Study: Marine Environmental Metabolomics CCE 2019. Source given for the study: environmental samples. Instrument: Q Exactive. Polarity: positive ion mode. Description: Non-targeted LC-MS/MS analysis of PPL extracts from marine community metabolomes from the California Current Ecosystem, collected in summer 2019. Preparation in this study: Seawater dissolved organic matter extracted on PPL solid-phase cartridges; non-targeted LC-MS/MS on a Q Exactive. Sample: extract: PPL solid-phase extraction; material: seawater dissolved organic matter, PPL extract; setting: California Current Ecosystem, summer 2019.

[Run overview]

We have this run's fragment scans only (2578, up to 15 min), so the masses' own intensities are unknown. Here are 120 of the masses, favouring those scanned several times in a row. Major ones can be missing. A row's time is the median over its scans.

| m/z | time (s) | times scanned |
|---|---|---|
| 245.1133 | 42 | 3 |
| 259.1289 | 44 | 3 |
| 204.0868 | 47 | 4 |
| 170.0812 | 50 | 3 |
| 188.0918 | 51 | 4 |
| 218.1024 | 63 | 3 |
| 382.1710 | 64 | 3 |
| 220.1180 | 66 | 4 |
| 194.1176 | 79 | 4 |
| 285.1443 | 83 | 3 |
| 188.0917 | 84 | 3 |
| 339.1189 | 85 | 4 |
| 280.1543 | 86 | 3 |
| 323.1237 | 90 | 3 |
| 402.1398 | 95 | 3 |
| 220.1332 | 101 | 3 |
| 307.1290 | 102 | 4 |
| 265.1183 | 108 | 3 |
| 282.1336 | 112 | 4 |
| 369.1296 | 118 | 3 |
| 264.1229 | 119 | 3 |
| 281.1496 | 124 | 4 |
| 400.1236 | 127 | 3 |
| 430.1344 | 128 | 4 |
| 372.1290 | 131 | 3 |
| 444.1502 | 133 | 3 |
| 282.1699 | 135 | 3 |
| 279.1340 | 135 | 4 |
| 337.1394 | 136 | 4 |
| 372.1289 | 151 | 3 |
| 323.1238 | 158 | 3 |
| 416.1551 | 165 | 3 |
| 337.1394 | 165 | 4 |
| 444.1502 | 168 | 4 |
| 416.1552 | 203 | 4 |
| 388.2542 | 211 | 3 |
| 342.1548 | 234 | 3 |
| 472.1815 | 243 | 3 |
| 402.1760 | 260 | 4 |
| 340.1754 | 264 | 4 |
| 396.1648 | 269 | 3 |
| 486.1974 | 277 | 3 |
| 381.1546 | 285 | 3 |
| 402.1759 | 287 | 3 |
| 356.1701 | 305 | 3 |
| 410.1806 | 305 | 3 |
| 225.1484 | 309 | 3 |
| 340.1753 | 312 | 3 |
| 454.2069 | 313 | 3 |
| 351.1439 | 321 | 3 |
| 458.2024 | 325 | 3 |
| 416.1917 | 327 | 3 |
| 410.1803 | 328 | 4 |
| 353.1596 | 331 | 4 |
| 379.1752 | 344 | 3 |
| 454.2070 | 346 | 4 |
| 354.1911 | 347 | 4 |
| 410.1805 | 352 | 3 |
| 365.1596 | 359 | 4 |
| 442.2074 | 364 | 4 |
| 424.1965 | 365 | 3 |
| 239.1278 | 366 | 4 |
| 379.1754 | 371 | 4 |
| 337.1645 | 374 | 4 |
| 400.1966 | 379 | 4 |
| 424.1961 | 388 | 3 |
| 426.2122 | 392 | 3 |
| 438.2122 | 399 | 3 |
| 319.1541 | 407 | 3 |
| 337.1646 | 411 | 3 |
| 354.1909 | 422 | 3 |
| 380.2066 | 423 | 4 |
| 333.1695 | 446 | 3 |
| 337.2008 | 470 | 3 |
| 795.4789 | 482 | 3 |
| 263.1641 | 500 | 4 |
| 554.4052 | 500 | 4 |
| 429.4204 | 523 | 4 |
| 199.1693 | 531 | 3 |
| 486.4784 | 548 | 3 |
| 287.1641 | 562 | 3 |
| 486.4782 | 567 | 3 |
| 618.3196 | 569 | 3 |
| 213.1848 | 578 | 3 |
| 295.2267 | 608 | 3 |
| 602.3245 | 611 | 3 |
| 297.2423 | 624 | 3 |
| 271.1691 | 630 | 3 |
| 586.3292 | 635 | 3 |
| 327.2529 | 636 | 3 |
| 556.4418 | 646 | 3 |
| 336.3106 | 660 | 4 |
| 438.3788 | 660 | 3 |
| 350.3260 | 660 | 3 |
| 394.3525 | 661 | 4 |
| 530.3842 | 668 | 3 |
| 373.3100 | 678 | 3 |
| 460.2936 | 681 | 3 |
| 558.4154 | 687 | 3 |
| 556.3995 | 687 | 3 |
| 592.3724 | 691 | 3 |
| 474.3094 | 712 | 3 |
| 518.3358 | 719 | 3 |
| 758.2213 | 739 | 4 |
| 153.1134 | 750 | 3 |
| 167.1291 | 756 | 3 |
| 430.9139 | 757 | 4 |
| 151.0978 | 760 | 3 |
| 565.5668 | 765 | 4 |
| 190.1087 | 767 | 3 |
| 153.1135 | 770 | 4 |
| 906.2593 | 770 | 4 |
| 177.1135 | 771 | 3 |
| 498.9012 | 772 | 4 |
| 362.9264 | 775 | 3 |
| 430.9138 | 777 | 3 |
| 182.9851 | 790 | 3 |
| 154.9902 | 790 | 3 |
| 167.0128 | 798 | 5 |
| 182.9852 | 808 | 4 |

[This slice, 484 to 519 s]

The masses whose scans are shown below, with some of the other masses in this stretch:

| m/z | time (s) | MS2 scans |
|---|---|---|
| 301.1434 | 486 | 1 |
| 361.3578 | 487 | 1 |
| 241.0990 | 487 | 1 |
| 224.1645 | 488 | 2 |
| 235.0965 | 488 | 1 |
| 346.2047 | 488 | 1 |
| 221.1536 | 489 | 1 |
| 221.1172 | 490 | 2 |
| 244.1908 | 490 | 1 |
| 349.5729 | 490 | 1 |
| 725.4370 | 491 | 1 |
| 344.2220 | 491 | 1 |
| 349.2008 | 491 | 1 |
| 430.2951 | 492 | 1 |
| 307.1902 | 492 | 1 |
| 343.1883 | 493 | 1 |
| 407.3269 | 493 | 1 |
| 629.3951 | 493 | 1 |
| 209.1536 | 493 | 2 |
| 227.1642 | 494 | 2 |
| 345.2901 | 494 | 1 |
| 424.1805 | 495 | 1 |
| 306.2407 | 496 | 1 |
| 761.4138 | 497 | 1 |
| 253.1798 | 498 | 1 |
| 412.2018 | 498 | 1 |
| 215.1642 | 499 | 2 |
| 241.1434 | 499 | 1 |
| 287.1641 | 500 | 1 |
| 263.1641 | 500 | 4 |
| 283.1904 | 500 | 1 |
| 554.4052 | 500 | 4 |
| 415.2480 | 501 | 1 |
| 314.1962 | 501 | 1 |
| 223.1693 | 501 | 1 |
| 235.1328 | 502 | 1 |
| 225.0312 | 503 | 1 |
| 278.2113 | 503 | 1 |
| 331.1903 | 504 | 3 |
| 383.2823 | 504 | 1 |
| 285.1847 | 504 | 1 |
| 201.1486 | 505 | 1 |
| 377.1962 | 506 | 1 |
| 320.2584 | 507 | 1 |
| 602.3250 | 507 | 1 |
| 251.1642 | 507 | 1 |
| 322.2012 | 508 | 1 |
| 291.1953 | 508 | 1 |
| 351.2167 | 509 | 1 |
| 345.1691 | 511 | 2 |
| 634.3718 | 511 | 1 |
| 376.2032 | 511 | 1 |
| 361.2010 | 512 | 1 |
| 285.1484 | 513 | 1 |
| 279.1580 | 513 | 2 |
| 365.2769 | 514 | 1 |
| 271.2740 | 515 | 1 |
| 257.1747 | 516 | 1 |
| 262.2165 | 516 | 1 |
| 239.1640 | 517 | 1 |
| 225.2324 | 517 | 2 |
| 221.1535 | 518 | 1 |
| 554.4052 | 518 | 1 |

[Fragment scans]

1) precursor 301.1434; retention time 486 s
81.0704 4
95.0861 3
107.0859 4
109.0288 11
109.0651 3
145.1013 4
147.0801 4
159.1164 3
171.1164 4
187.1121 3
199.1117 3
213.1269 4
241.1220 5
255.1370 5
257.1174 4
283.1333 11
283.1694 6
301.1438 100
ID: The ion is C18H21O4+.

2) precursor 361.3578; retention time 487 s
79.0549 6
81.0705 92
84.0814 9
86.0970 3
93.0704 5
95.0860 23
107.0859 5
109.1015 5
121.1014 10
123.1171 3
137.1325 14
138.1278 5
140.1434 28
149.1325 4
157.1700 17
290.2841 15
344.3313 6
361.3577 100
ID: Likely formula C24H44N2 ([M+H]+, ion C24H45N2+).
Ranked candidates for C24H44N2 [M+H]+: CC(C)=CCCC(C)=CCCC(C)=CCN(CC=C(C)C)CCCCN (in silico): 0.21; not listed: 0.79

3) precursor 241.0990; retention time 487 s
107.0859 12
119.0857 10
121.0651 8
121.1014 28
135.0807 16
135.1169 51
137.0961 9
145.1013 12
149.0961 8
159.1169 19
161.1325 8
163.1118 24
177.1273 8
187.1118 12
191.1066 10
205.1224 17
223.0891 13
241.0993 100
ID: The ion is C13H18ClO2+.

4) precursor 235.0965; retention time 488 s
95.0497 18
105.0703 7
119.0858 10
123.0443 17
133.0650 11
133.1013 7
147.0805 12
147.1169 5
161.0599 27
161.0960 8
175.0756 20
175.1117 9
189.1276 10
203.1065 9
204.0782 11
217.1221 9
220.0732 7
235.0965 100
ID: The ion is C13H15O4+.

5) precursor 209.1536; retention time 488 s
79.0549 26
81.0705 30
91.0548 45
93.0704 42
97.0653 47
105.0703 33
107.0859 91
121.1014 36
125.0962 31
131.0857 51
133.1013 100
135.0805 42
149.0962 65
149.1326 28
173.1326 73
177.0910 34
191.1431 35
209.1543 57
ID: The ion is C13H21O2+. Possibly formed in the source.

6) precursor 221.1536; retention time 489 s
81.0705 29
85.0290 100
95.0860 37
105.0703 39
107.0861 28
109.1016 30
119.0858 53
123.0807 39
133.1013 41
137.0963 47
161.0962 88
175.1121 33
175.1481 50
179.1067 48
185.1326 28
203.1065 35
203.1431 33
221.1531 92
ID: The ion is C14H21O2+.

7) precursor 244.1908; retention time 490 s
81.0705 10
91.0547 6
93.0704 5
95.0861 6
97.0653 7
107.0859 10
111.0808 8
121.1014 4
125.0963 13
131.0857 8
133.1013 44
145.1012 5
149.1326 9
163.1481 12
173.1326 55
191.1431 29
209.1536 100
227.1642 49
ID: Likely formula C13H22O3 ([M+NH4]+, ion C13H26NO3+).
Ranked candidates for C13H22O3 [M+NH4]+: tridecane-2,7,12-trione, CC(=O)CCCCC(=O)CCCCC(C)=O: 0.28; not listed: 0.72

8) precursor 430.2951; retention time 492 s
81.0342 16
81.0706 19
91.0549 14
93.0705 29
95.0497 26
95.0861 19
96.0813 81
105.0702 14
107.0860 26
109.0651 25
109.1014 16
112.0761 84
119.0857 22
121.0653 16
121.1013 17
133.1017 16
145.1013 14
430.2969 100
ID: The ion is C26H40NO4+.

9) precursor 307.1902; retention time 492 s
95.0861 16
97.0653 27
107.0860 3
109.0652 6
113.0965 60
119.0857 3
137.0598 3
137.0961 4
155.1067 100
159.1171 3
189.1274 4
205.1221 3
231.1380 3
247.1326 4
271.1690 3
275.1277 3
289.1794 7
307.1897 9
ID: The ion is C18H27O4+.

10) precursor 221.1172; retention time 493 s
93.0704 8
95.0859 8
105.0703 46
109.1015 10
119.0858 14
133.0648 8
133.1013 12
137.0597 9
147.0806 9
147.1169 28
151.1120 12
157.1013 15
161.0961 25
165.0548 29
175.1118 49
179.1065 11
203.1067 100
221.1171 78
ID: Likely formula C13H16O3 ([M+H]+, ion C13H17O3+).

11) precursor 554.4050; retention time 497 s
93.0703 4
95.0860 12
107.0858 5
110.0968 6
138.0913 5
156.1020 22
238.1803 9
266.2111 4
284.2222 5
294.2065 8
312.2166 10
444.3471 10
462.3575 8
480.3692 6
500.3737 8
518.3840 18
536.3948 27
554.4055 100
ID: Likely formula C31H55NO7 ([M+H]+, ion C31H56NO7+).

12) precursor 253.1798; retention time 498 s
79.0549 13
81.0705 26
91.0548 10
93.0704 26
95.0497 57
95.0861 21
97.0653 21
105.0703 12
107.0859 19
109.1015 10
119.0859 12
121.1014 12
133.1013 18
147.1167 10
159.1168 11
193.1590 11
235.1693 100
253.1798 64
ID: Likely formula C15H24O3 ([M+H]+, ion C15H25O3+).

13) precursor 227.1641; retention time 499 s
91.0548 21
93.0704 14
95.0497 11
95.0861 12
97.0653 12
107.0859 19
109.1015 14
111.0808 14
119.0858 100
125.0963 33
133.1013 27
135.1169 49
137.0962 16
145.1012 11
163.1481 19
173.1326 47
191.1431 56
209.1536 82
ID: Appears at about the same time as scan 7, and together they fit one molecule, C13H22O3, as [M+NH4]+ there and [M+H]+ here. So this ion is probably C13H23O3+.

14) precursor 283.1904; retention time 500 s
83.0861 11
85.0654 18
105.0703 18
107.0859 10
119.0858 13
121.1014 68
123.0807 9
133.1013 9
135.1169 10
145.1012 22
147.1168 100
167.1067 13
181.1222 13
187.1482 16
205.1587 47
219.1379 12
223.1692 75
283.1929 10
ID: Likely formula C16H26O4 ([M+H]+, ion C16H27O4+).

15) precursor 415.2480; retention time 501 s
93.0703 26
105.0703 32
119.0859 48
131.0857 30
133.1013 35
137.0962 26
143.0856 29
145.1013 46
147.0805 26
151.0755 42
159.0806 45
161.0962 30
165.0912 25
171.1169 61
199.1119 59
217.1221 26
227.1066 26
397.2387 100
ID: The ion is C25H35O5+.

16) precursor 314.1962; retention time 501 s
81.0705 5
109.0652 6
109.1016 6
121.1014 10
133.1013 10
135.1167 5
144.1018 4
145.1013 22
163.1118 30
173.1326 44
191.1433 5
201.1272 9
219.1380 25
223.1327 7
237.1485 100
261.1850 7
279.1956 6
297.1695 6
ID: The ion is C16H28NO5+.

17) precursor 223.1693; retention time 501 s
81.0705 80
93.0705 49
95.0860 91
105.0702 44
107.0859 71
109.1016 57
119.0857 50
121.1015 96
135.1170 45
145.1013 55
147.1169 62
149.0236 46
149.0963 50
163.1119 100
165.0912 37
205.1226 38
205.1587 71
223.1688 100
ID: The ion is C14H23O2+.

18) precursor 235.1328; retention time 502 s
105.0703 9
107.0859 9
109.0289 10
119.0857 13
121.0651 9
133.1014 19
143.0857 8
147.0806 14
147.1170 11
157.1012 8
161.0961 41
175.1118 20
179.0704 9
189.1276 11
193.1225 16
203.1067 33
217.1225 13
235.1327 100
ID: The ion is C14H19O3+.

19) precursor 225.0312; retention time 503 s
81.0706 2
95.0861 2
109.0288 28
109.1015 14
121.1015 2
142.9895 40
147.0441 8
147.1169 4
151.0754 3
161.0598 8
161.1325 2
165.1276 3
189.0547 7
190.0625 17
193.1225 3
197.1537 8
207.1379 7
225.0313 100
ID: Likely formula C11H9ClO3 ([M+H]+, ion C11H10ClO3+).

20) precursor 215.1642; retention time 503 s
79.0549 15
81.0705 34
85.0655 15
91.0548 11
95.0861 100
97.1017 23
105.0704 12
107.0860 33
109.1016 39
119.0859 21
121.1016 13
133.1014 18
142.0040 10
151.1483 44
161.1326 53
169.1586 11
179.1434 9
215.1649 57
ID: Level 3: related to the [M+H]+ ion of 3-Hydroxydecanoic acid, CCCCCCCC(O)CC(=O)O, with +C2H2 (+26.0157 Da). 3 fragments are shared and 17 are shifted. That gives C12H22O3 ([M+H]+). The link is tentative.

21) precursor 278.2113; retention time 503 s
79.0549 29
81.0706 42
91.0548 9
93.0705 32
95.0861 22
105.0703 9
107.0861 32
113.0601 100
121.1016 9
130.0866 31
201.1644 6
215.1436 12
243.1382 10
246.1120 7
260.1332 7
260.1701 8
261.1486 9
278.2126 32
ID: The ion is C17H28NO2+.

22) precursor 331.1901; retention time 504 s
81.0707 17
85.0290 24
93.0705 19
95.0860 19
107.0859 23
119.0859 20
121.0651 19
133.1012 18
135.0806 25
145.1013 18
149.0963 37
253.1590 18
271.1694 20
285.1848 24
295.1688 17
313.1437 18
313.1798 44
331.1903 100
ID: The ion is C20H27O4+.

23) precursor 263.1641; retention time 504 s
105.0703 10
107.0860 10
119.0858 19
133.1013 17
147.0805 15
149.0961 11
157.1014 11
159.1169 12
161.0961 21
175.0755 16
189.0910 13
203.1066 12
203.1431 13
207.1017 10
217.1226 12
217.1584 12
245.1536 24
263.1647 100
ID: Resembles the [M+H-H2O]+ spectrum of artemisinin (CC1CCC2C(C)C(=O)OC3OC4(C)CCC1C32OO4, m/z 265.1434); the precursor differs by +CH2 -O. (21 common, 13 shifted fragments) Ion formula C16H23O3+. The link is tentative.

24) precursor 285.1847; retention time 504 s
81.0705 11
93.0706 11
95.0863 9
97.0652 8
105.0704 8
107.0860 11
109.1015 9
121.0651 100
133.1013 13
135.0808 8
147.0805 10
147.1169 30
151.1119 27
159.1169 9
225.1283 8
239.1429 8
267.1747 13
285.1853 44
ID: Level 3: C19H24O2 | [M+H]+ | Androsta-1,4-Dien-3,17-Dione or isomer | CC12C=CC(=O)C=C1CCC1C2CCC2(C)C(=O)CCC12

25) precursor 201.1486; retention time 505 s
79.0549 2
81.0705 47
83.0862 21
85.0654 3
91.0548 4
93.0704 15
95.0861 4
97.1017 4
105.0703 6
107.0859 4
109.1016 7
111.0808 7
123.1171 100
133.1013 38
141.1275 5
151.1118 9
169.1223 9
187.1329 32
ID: The ion is C11H21O3+.

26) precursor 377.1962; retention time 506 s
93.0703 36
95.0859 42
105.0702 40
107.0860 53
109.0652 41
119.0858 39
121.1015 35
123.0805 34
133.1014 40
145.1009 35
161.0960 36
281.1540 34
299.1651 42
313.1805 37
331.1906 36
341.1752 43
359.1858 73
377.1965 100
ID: Likely formula C21H28O6 ([M+H]+, ion C21H29O6+). Likely class: Prenol lipids.

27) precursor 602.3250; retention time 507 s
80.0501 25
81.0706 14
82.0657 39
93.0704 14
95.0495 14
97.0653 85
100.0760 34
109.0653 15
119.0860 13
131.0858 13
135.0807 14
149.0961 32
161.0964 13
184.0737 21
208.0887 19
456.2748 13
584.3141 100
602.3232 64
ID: Precursor ion composition C33H49NO7P+; no structure assigned.

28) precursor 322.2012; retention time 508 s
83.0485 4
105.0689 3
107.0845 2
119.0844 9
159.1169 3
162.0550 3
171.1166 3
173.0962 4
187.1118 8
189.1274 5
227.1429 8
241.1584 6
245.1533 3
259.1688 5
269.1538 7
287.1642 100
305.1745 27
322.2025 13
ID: Likely formula C18H24O4 ([M+NH4]+, ion C18H28NO4+).
Ranked candidates for C18H24O4 [M+NH4]+: CC1=CC(=O)C(C)(CCC(=O)O)C2C3CC4CC12CC4(C)O3: 0.14; CC(C=CC1(O)C(C)=C(C2CC2)C(=O)CC1(C)C)=CC(=O)O: 0.13; C=CCC1=C(C)C(O)(C=CC(C)=CC(=O)O)C(C)(C)CC1=O: 0.06; CC12CCC34CC3(CC(=O)O)C(=O)CCC4C1(C)CCC2=O: 0.06; not listed: 0.61

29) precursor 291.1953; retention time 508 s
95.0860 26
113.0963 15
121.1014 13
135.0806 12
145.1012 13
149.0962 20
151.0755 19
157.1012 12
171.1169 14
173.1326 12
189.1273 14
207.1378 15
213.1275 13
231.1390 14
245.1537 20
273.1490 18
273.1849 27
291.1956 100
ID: The ion is C18H27O3+.

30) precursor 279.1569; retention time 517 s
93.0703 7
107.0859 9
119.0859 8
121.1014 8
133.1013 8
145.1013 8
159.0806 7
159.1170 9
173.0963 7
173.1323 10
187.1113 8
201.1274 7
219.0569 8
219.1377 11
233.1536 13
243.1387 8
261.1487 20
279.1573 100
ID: Best ion formula, uncertain: C14H24NaO4+. A better scan would help confirm this.

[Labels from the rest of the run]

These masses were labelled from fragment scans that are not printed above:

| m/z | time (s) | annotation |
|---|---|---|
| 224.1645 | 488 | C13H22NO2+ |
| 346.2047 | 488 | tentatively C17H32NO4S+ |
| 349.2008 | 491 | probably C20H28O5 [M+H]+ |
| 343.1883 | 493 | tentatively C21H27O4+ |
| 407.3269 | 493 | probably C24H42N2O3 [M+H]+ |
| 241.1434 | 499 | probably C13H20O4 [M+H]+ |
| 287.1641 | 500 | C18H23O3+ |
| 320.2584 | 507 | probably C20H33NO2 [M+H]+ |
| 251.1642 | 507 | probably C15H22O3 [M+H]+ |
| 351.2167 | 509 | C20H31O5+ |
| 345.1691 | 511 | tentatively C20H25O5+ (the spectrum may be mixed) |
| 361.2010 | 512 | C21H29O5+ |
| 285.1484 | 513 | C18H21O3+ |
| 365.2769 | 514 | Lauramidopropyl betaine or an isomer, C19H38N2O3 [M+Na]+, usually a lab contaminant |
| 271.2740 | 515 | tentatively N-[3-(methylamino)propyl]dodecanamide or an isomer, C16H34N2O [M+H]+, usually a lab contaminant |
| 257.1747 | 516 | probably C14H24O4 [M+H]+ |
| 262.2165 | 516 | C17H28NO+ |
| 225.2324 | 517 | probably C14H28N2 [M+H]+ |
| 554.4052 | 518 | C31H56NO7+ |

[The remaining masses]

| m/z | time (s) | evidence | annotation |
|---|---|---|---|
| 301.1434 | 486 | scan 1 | C18H21O4+ |
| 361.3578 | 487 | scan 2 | probably C24H44N2 [M+H]+ |
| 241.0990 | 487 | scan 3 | C13H18ClO2+ |
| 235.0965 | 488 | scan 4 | C13H15O4+ |
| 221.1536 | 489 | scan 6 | C14H21O2+ |
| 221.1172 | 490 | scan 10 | probably C13H16O3 [M+H]+ |
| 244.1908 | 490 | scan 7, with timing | probably [M+NH4]+ of the molecule that gives 227.1642 (C13H22O3) |
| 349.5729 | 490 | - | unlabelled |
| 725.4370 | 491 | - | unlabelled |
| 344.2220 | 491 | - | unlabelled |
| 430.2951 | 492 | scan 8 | C26H40NO4+ |
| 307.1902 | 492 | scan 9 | C18H27O4+ |
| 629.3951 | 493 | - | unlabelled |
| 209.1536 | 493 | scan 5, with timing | probably [M+H-H2O]+ of the molecule that gives 227.1642 (C13H22O3) |
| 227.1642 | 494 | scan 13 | probably C13H22O3 [M+H]+ |
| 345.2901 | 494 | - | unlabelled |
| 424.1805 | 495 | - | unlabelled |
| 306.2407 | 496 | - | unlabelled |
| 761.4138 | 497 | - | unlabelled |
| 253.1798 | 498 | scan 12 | probably C15H24O3 [M+H]+ |
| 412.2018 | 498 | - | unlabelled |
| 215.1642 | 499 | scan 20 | probably C12H22O3 [M+H]+ |
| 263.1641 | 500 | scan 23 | C16H23O3+ |
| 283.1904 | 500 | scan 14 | probably C16H26O4 [M+H]+ |
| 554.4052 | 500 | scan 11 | probably C31H55NO7 [M+H]+ |
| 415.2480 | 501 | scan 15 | C25H35O5+ |
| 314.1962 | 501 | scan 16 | C16H28NO5+ |
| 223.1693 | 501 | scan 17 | C14H23O2+ |
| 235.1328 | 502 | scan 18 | C14H19O3+ |
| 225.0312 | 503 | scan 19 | probably C11H9ClO3 [M+H]+ |
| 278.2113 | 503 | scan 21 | C17H28NO2+ |
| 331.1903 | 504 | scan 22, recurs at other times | C20H27O4+ (perhaps background, or a peak's tail) |
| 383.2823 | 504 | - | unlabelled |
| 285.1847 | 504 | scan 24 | tentatively Androsta-1,4-Dien-3,17-Dione or an isomer, C19H24O2 [M+H]+ |
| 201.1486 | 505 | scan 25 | C11H21O3+ |
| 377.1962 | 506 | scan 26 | probably C21H28O6 [M+H]+ |
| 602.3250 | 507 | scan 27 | C33H49NO7P+ |
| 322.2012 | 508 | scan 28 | probably C18H24O4 [M+NH4]+ |
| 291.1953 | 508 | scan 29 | C18H27O3+ |
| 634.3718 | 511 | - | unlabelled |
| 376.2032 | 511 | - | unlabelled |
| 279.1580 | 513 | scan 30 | tentatively C14H24NaO4+ |
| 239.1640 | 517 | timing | probably [M+H-H2O]+ of the molecule that gives 257.1747 (C14H24O4) |
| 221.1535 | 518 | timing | probably [M+H-2H2O]+ of the molecule that gives 257.1747 (C14H24O4) |

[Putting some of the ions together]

- At 494 s, 3 masses probably come from one molecule, C13H22O3: 227.1642 [M+H]+, 244.1908 [M+NH4]+ and 209.1536 [M+H-H2O]+.
- At 516 s, 3 masses probably come from one molecule, C14H24O4: 257.1747 [M+H]+, 239.1640 [M+H-H2O]+ and 221.1535 [M+H-2H2O]+.